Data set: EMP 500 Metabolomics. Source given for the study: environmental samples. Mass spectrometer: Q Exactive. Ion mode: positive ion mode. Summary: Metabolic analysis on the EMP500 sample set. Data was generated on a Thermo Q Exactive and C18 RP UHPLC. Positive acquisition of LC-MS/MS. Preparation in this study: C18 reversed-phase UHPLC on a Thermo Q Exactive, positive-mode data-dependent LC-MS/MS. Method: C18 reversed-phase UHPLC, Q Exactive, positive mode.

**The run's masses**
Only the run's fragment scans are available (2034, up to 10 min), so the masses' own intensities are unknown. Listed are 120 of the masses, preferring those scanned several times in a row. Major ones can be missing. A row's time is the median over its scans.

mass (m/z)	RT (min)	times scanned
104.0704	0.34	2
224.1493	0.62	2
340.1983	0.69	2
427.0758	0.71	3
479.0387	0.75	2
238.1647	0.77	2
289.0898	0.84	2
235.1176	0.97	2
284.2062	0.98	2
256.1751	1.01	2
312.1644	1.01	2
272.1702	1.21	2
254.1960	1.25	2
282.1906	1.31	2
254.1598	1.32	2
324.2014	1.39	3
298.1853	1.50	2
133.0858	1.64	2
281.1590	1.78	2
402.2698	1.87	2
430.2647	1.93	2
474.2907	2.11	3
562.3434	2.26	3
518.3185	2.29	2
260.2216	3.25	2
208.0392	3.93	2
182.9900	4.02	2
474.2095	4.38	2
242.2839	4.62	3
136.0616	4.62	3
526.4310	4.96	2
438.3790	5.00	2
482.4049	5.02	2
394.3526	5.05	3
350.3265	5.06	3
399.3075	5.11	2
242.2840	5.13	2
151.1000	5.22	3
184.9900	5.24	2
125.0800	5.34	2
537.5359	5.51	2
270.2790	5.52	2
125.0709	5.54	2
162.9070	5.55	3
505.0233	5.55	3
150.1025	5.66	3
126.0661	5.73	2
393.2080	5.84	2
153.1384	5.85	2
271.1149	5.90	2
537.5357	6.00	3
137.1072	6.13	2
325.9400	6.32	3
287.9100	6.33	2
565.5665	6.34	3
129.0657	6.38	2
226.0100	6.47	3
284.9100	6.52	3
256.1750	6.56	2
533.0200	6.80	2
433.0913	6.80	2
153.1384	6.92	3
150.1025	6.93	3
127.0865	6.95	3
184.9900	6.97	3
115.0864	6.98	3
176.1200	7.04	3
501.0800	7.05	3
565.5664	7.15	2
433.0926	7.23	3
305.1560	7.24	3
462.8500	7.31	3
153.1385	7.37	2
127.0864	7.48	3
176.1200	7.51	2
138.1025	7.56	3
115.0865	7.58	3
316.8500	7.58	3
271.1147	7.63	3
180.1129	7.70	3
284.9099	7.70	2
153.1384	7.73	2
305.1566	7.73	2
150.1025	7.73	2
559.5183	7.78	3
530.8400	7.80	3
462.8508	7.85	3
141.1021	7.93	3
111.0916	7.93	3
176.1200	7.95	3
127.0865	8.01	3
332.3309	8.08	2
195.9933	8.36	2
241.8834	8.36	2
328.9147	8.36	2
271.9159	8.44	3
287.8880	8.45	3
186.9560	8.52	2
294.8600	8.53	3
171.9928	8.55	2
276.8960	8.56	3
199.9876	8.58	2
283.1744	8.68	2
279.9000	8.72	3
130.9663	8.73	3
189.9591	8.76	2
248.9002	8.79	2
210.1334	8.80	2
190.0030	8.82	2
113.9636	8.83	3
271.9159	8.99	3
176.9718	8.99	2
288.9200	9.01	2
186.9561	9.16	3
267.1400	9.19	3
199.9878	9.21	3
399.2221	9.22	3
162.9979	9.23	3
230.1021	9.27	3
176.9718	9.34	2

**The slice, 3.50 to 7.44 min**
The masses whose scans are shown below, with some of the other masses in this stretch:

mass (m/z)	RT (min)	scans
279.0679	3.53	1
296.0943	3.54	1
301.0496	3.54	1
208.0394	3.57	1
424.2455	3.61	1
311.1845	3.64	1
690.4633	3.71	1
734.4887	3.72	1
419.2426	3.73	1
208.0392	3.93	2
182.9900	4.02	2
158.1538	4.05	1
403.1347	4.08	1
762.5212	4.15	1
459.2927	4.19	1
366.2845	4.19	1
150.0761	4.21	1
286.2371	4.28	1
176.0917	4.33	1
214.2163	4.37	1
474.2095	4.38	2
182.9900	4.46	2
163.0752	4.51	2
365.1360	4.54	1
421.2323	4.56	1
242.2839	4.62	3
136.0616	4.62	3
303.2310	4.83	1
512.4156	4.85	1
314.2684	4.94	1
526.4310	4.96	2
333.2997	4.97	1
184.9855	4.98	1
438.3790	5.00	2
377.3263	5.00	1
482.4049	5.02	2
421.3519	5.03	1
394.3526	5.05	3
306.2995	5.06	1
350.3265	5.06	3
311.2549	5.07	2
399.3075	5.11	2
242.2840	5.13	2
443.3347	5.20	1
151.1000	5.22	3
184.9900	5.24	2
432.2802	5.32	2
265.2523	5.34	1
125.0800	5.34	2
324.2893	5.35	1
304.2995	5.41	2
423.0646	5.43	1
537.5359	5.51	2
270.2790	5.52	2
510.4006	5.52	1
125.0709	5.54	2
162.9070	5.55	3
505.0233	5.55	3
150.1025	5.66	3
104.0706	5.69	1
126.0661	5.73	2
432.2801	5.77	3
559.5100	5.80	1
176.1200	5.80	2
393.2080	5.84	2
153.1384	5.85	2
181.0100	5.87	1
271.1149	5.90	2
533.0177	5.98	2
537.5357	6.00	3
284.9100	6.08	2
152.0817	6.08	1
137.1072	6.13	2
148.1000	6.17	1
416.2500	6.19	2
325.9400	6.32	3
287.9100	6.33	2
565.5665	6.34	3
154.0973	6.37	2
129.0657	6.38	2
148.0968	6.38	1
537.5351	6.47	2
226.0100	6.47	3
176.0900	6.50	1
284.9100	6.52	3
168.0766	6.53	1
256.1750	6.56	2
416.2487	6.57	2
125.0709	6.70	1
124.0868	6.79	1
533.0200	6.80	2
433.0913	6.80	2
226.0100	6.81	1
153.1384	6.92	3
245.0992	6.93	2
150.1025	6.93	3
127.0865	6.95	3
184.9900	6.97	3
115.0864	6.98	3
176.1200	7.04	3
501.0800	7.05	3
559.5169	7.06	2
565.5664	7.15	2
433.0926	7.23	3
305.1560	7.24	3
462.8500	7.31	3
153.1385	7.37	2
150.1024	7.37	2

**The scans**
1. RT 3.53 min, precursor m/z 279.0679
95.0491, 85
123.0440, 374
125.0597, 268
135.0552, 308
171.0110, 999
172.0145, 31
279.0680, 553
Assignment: Peaks explained: 171.0110 C7H7O3S+, 125.0597 C7H9O2+, 123.0440 C7H7O2+, 95.0491 C6H7O+. Likely 1-methoxy-4-(4-methoxyphenyl)sulfonylbenzene, COc1ccc(S(=O)(=O)c2ccc(OC)cc2)cc1 (C14H14O4S, [M+H]+). Estimated probability 0.78. Likely class: Benzene and substituted derivatives.
Structure candidates for C14H14O4S [M+H]+, most likely first: 0.78 1-methoxy-4-(4-methoxyphenyl)sulfonylbenzene, COc1ccc(S(=O)(=O)c2ccc(OC)cc2)cc1; 0.22 other

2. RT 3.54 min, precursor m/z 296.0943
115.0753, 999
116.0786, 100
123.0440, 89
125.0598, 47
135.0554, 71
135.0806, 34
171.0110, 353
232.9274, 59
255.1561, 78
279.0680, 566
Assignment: Appears at about the same time as scan 1, and the two masses fit one molecule, C14H14O4S, as [M+H]+ there and [M+NH4]+ here. The ion is then C14H18NO4S+.

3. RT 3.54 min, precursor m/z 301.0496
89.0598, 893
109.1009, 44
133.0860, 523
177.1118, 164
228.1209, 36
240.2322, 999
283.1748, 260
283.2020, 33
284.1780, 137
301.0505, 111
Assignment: Appears at about the same time as scan 1, and the two masses fit one molecule, C14H14O4S, as [M+H]+ there and [M+Na]+ here. That would make the ion C14H14NaO4S+.

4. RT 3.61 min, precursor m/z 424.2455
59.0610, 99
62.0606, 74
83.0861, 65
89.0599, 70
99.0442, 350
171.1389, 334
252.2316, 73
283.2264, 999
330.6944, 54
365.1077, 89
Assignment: Assigned product ions: 283.2264 C17H31O3+, 99.0442 C5H7O2+. Lipid: LPE 14:1 (C19H38NO7P, [M+H]+).

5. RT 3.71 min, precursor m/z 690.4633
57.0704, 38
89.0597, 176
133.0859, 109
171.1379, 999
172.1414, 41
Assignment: Assigned product ions: 171.1379 C10H19O2+, 89.0597 C4H9O2+. Likely CCCCCCCC(=O)OCCOCCOCCOCCOCCOCCOCCOCCOCCOCCOCCOCCO (C32H64O14, [M+NH4]+). Estimated probability 0.76.
Structure candidates for C32H64O14 [M+NH4]+, most likely first: 0.76 CCCCCCCC(=O)OCCOCCOCCOCCOCCOCCOCCOCCOCCOCCOCCOCCO; 0.24 other

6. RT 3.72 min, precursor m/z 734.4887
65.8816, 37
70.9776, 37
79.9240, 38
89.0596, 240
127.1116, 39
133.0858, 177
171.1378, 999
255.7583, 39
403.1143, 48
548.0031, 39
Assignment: Assigned ions: 171.1378 C10H19O2+, 89.0596 C4H9O2+. Likely CCCCCCCC(=O)OCCOCCOCCOCCOCCOCCOCCOCCOCCOCCOCCOCCOCCO (C34H68O15, [M+NH4]+). Estimated probability 0.70. Likely class: Fatty Acyls.
Structure candidates for C34H68O15 [M+NH4]+, most likely first: 0.70 CCCCCCCC(=O)OCCOCCOCCOCCOCCOCCOCCOCCOCCOCCOCCOCCOCCO; 0.04 CCCCC(CC)C(=O)OCCOCCOCCOCCOCCOCCOCCOCCOCCOCCOCCOCCOCCO; 0.26 other

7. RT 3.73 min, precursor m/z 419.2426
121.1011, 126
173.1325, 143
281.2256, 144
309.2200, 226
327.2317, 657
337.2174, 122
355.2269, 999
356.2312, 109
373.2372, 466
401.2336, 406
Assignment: Assigned product ions: 355.2269 C23H31O3+, 327.2317 C22H31O2+. Composition C24H35O6+; not identified further. Estimated probability 0.99.

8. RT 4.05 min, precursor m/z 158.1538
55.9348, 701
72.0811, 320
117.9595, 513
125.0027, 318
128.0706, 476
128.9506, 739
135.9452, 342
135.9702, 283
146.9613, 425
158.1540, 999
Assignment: Tentative composition C9H20NO+. This scan alone may not settle the call. Much of the strong signal is not assigned to this ion.

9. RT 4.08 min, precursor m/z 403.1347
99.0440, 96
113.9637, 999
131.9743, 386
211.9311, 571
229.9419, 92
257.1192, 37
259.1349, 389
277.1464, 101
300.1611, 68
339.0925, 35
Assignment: Likely iron adduct ion: FeC16H31N2O4S+. Estimated probability 0.83.

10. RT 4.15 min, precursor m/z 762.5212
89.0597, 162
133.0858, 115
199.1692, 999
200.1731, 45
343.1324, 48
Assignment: Fragments: 199.1692 C12H23O2+, 89.0597 C4H9O2+. Likely CCCCCCCCCC(=O)OCCOCCOCCOCCOCCOCCOCCOCCOCCOCCOCCOCCOCCO (C36H72O15, [M+NH4]+). Estimated probability 0.72.
Structure candidates for C36H72O15 [M+NH4]+, most likely first: 0.72 CCCCCCCCCC(=O)OCCOCCOCCOCCOCCOCCOCCOCCOCCOCCOCCOCCOCCO; 0.28 other

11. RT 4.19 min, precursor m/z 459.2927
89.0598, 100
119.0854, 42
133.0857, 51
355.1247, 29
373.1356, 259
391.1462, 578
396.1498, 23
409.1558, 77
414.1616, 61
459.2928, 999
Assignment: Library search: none. Formula: undetermined. Small ions: 119.0854 C9H11+, 89.0598 C4H9O2+. Commonly read as 89.0598 (polyethylene glycol unit), though other structures fit.

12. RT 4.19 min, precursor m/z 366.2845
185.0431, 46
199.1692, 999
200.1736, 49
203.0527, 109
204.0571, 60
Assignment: [M+NH4]+ of C18H36O6; a weak lead is 2-[2-[2-(2-hydroxyethoxy)ethoxy]ethoxy]ethyl decanoate, CCCCCCCCCC(=O)OCCOCCOCCOCCO or something close to it. Estimated probability 0.51.
Structure candidates for C18H36O6 [M+NH4]+, most likely first: 0.43 2-[2-[2-(2-hydroxyethoxy)ethoxy]ethoxy]ethyl decanoate, CCCCCCCCCC(=O)OCCOCCOCCOCCO; 0.57 other

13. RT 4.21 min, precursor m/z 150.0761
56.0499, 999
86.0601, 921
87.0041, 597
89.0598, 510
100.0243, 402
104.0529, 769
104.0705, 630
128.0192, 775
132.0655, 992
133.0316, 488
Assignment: C5H12NO4+; most likely C5H11NO4 as [M+H]+. No structure assigned.

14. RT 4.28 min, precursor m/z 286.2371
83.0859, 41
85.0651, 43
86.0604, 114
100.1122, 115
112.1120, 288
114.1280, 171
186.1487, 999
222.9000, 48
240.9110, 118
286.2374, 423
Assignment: Tentative composition C16H32NO3+. Estimated probability 0.58.

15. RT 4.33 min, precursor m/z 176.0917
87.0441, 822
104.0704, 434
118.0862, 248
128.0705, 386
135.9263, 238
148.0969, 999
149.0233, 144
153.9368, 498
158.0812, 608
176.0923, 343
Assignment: Fragment formulas: 158.0812 C7H12NO3+, 148.0969 C6H14NO3+, 128.0705 C6H10NO2+, 118.0862 C5H12NO2+, 104.0704 C4H10NO2+, 87.0441 C4H7O2+. Composition C7H14NO4+; not identified further. Estimated probability 0.95.

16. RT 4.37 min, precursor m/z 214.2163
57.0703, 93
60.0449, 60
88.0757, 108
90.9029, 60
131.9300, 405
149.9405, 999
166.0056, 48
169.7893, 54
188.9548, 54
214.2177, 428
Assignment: Reads as inorganic or metal-containing ion. Estimated probability 0.80.

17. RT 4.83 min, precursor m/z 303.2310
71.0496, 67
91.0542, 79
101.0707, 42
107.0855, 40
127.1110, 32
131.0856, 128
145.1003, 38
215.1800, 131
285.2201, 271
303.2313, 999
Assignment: Assigned ions: 285.2201 C20H29O+, 215.1800 C16H23+, 131.0856 C10H11+. Composition C20H31O2+; not identified further. Estimated probability 1.00.

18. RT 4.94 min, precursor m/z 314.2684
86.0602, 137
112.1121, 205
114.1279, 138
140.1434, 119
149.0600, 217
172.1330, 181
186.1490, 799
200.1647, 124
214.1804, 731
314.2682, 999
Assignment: Composition C18H36NO3+; not identified further. Estimated probability 0.92.

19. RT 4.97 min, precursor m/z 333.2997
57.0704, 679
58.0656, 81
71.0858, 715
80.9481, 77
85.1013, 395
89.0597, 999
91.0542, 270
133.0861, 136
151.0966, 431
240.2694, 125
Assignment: Assigned ions: 151.0966 C6H15O4+, 71.0858 C5H11+, 57.0704 C4H9+. [M+H]+ of C19H40O4; a weak lead is 2-[2-(2-tridecoxyethoxy)ethoxy]ethanol, CCCCCCCCCCCCCOCCOCCOCCO or something close to it. Estimated probability 0.57.

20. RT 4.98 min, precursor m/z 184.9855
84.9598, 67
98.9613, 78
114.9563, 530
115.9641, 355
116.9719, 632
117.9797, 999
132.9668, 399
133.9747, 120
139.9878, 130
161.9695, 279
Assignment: Reads as inorganic or metal-containing ion. Estimated probability 0.80.

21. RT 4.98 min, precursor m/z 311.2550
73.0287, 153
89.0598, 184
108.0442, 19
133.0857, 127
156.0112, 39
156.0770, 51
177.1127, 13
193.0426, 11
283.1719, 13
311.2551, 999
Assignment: A weak lead: MG O-14:0, C17H36O3, [M+Na]+. This ion alone may not settle the call. Estimated probability 0.54.

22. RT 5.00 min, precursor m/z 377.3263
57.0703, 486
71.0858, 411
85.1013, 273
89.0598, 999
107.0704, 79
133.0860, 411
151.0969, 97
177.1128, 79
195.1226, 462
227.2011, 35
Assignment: Fragment formulas: 195.1226 C8H19O5+, 57.0703 C4H9+. Composition C21H45O5+; not identified further. Estimated probability 1.00. Likely class: Organooxygen compounds.

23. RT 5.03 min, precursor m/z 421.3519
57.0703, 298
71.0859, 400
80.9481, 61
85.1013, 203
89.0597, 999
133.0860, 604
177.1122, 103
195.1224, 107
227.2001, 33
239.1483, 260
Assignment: Fragment formulas: 239.1483 C10H23O6+, 71.0859 C5H11+, 57.0703 C4H9+. C23H49O6+; most likely C23H48O6 as [M+H]+. No structure assigned. Estimated probability 0.98. Likely class: Organooxygen compounds.
Structure candidates for C23H48O6 [M+H]+, most likely first: 0.48 2-[2-[2-[2-(2-tridecoxyethoxy)ethoxy]ethoxy]ethoxy]ethanol, CCCCCCCCCCCCCOCCOCCOCCOCCOCCO; 0.52 other

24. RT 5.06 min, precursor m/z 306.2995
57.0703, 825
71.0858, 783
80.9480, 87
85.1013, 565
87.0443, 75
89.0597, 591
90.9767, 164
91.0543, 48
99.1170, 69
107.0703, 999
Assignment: Elutes with scan 21, and together they fit one molecule, C17H36O3, as [M+Na]+ there and [M+NH4]+ here. The ion is then C17H40NO3+.
Structure candidates for C17H36O3 [M+NH4]+, most likely first: 0.16 2-(2-tridecoxyethoxy)ethanol, CCCCCCCCCCCCCOCCOCCO; 0.84 other

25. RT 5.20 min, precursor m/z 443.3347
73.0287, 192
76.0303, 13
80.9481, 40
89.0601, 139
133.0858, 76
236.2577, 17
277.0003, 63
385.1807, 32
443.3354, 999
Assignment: C23H48NaO6+; most likely C23H48O6 as [M+Na]+. No structure assigned. Estimated probability 0.90. Likely class: Organooxygen compounds. This ion alone may not settle the call.

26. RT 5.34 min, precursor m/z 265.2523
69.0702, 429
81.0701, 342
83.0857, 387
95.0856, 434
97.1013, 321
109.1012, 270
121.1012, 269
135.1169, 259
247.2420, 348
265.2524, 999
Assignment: Fragments: 247.2420 C18H31+, 97.1013 C7H13+, 95.0856 C7H11+, 83.0857 C6H11+, 81.0701 C6H9+, 69.0702 C5H9+. Composition C18H33O+; not identified further. Estimated probability 1.00.

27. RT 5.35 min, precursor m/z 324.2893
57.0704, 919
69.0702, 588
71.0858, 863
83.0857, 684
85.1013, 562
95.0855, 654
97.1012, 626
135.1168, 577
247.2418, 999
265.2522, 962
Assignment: Level 3: related to FA 18:1 amide, with +C2H2O (+42.0106 Da). (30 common, 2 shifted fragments) So [M+H]+ of C20H37NO2. Suggests an acetyl group added. The formula is firmer than the structure.

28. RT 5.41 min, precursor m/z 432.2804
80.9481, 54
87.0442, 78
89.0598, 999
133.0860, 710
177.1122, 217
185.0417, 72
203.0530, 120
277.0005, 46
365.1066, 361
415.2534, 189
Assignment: Fragments: 415.2534 C18H39O10+, 177.1122 C8H17O4+, 89.0598 C4H9O2+. [M+NH4]+ of C18H38O10: Nonaethylene glycol, OCCOCCOCCOCCOCCOCCOCCOCCOCCO, or an isomer much like it. Estimated probability 0.91.
Structure candidates for C18H38O10 [M+NH4]+, most likely first: 0.39 Nonaethylene glycol, OCCOCCOCCOCCOCCOCCOCCOCCOCCO; 0.61 other

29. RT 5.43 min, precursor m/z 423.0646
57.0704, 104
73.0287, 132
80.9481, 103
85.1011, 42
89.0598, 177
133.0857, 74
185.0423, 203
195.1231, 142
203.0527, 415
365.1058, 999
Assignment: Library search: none. Formula: undetermined. Small ions: 89.0598 C4H9O2+, 73.0287 C3H5O2+, 57.0704 C4H9+. Commonly read as 89.0598 (polyethylene glycol unit), though other structures fit.

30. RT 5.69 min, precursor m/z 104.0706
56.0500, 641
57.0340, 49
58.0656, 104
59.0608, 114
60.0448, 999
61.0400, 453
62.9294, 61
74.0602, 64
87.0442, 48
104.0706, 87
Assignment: Peaks explained: 87.0442 C4H7O2+, 74.0602 C3H8NO+, 60.0448 C2H6NO+, 58.0656 C3H8N+, 57.0340 C3H5O+, 56.0500 C3H6N+. C4H10NO2+; most likely C4H9NO2 as [M+H]+. No structure assigned. Estimated probability 0.78.

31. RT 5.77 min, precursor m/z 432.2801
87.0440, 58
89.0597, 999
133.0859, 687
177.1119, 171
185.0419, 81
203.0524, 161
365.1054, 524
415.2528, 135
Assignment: Fragment formulas: 177.1119 C8H17O4+, 89.0597 C4H9O2+. [M+NH4]+ of C18H38O10: Nonaethylene glycol, OCCOCCOCCOCCOCCOCCOCCOCCOCCO, or an isomer much like it. Estimated probability 0.91.
Structure candidates for C18H38O10 [M+NH4]+, most likely first: 0.39 Nonaethylene glycol, OCCOCCOCCOCCOCCOCCOCCOCCOCCO; 0.61 other

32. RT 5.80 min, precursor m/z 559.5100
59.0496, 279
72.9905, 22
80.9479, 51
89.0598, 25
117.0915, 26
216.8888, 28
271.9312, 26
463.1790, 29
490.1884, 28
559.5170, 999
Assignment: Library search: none. Candidate ion formulas, none certain: C37H67O3+, score 0.31. Small ions: 117.0915 C6H13O2+, 89.0598 C4H9O2+, 59.0496 C3H7O+.

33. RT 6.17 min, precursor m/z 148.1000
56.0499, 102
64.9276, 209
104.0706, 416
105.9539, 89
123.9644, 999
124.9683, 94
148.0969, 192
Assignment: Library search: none. Formula: undetermined.

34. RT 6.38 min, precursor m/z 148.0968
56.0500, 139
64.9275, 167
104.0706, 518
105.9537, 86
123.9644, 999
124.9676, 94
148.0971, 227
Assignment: Tentative composition C6H14NO3+.

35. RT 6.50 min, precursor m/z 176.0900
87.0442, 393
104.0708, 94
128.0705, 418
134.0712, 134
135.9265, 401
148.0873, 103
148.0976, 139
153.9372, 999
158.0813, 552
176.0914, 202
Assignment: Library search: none. Formula: undetermined. Small ions: 158.0813 C7H12NO3+, 104.0708 C4H10NO2+, 87.0442 C4H7O2+.

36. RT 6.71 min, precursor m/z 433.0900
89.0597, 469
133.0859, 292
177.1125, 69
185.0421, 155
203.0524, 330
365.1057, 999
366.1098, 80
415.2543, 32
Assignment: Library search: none. Formula: undetermined. Small ions: 89.0597 C4H9O2+. Commonly read as 89.0597 (polyethylene glycol unit), though other structures fit.

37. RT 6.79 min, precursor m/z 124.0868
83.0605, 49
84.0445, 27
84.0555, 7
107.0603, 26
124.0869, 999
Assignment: Composition C6H10N3+; not identified further. Estimated probability 1.00.

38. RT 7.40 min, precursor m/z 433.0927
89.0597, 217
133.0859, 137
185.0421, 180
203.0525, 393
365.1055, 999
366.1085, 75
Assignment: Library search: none. Candidate ion formulas, none certain: C19H22NaO8S+, score 0.39; C21H21O8S+, score 0.10. Small ions: 89.0597 C4H9O2+. Commonly read as 89.0597 (polyethylene glycol unit), though other structures fit.

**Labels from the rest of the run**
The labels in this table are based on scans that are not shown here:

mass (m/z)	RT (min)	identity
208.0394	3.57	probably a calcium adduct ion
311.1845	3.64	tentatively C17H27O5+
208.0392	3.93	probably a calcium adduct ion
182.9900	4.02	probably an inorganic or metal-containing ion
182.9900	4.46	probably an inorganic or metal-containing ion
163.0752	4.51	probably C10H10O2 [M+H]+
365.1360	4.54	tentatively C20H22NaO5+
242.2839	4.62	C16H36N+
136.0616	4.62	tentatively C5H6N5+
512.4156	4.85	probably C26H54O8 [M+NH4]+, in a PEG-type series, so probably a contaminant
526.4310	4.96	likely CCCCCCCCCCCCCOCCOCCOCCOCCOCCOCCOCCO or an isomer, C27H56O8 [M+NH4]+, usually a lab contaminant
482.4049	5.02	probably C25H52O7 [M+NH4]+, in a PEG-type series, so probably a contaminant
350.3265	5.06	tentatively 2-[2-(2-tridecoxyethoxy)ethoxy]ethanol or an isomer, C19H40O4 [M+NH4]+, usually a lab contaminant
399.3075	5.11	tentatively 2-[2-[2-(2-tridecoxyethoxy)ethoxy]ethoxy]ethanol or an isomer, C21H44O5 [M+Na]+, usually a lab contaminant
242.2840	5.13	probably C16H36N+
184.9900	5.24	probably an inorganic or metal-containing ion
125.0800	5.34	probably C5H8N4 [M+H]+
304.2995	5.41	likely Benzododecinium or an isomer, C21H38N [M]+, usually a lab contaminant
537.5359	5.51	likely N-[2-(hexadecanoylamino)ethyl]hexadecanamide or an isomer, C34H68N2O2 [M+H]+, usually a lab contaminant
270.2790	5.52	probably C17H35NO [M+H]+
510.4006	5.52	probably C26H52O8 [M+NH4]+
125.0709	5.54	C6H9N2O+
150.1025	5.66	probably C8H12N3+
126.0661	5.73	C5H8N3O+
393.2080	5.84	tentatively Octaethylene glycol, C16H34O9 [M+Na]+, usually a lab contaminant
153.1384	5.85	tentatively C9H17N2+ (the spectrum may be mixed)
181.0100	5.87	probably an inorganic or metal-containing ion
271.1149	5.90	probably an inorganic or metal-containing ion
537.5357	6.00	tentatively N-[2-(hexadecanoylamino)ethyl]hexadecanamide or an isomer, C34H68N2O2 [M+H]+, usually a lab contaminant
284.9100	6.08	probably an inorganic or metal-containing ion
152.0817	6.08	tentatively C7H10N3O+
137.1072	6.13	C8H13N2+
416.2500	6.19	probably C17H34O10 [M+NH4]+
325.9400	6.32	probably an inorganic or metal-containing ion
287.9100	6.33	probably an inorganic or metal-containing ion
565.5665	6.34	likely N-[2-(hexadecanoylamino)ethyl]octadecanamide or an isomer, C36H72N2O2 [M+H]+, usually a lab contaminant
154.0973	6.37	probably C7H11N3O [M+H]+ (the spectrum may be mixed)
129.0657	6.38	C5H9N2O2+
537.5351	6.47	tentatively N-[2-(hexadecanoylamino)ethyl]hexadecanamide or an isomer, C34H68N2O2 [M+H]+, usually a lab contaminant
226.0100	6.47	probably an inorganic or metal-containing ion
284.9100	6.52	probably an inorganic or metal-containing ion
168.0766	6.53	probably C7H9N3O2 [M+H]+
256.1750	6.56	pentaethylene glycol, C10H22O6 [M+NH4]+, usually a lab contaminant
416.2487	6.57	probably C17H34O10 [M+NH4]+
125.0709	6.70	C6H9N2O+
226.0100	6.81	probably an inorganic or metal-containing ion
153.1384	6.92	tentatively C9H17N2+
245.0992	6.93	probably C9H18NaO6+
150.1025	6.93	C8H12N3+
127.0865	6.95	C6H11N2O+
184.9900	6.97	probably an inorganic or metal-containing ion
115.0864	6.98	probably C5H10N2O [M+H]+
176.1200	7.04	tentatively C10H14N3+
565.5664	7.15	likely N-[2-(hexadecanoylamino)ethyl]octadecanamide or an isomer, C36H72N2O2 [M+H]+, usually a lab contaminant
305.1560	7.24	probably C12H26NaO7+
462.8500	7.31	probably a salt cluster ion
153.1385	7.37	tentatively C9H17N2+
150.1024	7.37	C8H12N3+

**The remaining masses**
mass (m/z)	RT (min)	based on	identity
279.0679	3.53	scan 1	likely 1-methoxy-4-(4-methoxyphenyl)sulfonylbenzene, C14H14O4S [M+H]+
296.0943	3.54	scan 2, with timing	probably [M+NH4]+ of the molecule that gives 279.0679 (likely 1-methoxy-4-(4-methoxyphenyl)sulfonylbenzene)
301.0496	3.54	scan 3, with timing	probably [M+Na]+ of the molecule that gives 279.0679 (likely 1-methoxy-4-(4-methoxyphenyl)sulfonylbenzene)
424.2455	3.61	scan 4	LPE 14:1, C19H38NO7P [M+H]+
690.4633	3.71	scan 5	likely CCCCCCCC(=O)OCCOCCOCCOCCOCCOCCOCCOCCOCCOCCOCCOCCO, C32H64O14 [M+NH4]+, usually a lab contaminant
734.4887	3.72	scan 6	likely CCCCCCCC(=O)OCCOCCOCCOCCOCCOCCOCCOCCOCCOCCOCCOCCOCCO, C34H68O15 [M+NH4]+, usually a lab contaminant
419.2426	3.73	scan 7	C24H35O6+
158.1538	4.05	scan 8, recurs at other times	tentatively C9H20NO+ (the spectrum may be mixed) (perhaps background, or a peak's tail)
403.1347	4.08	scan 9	probably an iron adduct ion
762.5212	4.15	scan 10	likely CCCCCCCCCC(=O)OCCOCCOCCOCCOCCOCCOCCOCCOCCOCCOCCOCCOCCO, C36H72O15 [M+NH4]+, usually a lab contaminant
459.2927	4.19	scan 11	unknown
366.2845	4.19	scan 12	tentatively 2-[2-[2-(2-hydroxyethoxy)ethoxy]ethoxy]ethyl decanoate or an isomer, C18H36O6 [M+NH4]+, usually a lab contaminant
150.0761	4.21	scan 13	probably C5H11NO4 [M+H]+
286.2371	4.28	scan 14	tentatively C16H32NO3+
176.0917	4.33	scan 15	C7H14NO4+
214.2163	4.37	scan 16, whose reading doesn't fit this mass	unknown
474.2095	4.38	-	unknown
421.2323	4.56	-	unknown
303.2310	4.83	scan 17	C20H31O2+
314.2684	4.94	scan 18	C18H36NO3+
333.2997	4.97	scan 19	tentatively 2-[2-(2-tridecoxyethoxy)ethoxy]ethanol or an isomer, C19H40O4 [M+H]+, usually a lab contaminant
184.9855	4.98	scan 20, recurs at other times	probably an inorganic or metal-containing ion (perhaps background, or a peak's tail)
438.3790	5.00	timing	probably [M+NH4]+ of the molecule that gives 421.3519 (C23H48O6)
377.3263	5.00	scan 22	C21H45O5+
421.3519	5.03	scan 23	probably C23H48O6 [M+H]+
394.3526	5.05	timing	probably [M+NH4]+ of the molecule that gives 399.3075 (C21H44O5), usually a lab contaminant
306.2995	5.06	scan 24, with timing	probably [M+NH4]+ of the molecule that gives 311.2549 (tentatively MG O-14:0)
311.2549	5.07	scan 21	tentatively MG O-14:0, C17H36O3 [M+Na]+
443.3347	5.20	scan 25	probably C23H48O6 [M+Na]+
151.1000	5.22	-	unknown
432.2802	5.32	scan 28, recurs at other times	Nonaethylene glycol or an isomer, C18H38O10 [M+NH4]+, usually a lab contaminant (perhaps background, or a peak's tail)
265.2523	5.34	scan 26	C18H33O+
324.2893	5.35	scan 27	probably C20H37NO2 [M+H]+
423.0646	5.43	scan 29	unknown
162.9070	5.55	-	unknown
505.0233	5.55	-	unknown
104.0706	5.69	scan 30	probably C4H9NO2 [M+H]+
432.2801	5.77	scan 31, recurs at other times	Nonaethylene glycol or an isomer, C18H38O10 [M+NH4]+, usually a lab contaminant (perhaps background, or a peak's tail)
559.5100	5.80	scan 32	unknown
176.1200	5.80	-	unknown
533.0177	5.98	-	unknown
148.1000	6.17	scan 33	unknown
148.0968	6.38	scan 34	tentatively C6H14NO3+
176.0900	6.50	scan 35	unknown
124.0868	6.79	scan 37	C6H10N3+
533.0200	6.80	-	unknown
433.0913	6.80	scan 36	unknown
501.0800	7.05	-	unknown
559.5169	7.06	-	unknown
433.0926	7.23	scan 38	unknown

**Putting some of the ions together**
- At 3.53 min, 3 masses probably come from one molecule, likely 1-methoxy-4-(4-methoxyphenyl)sulfonylbenzene (C14H14O4S): 279.0679 [M+H]+, 301.0496 [M+Na]+ and 296.0943 [M+NH4]+.
- At 5.03 min, 2 masses probably come from one molecule, C23H48O6: 421.3519 [M+H]+ and 438.3790 [M+NH4]+.
- At 5.07 min, 2 masses probably come from one molecule, tentatively MG O-14:0 (C17H36O3): 311.2549 [M+Na]+ and 306.2995 [M+NH4]+.
- At 5.11 min, 2 masses probably come from one molecule, tentatively 2-[2-[2-(2-tridecoxyethoxy)ethoxy]ethoxy]ethanol or an isomer (C21H44O5), usually a lab contaminant: 399.3075 [M+Na]+ and 394.3526 [M+NH4]+.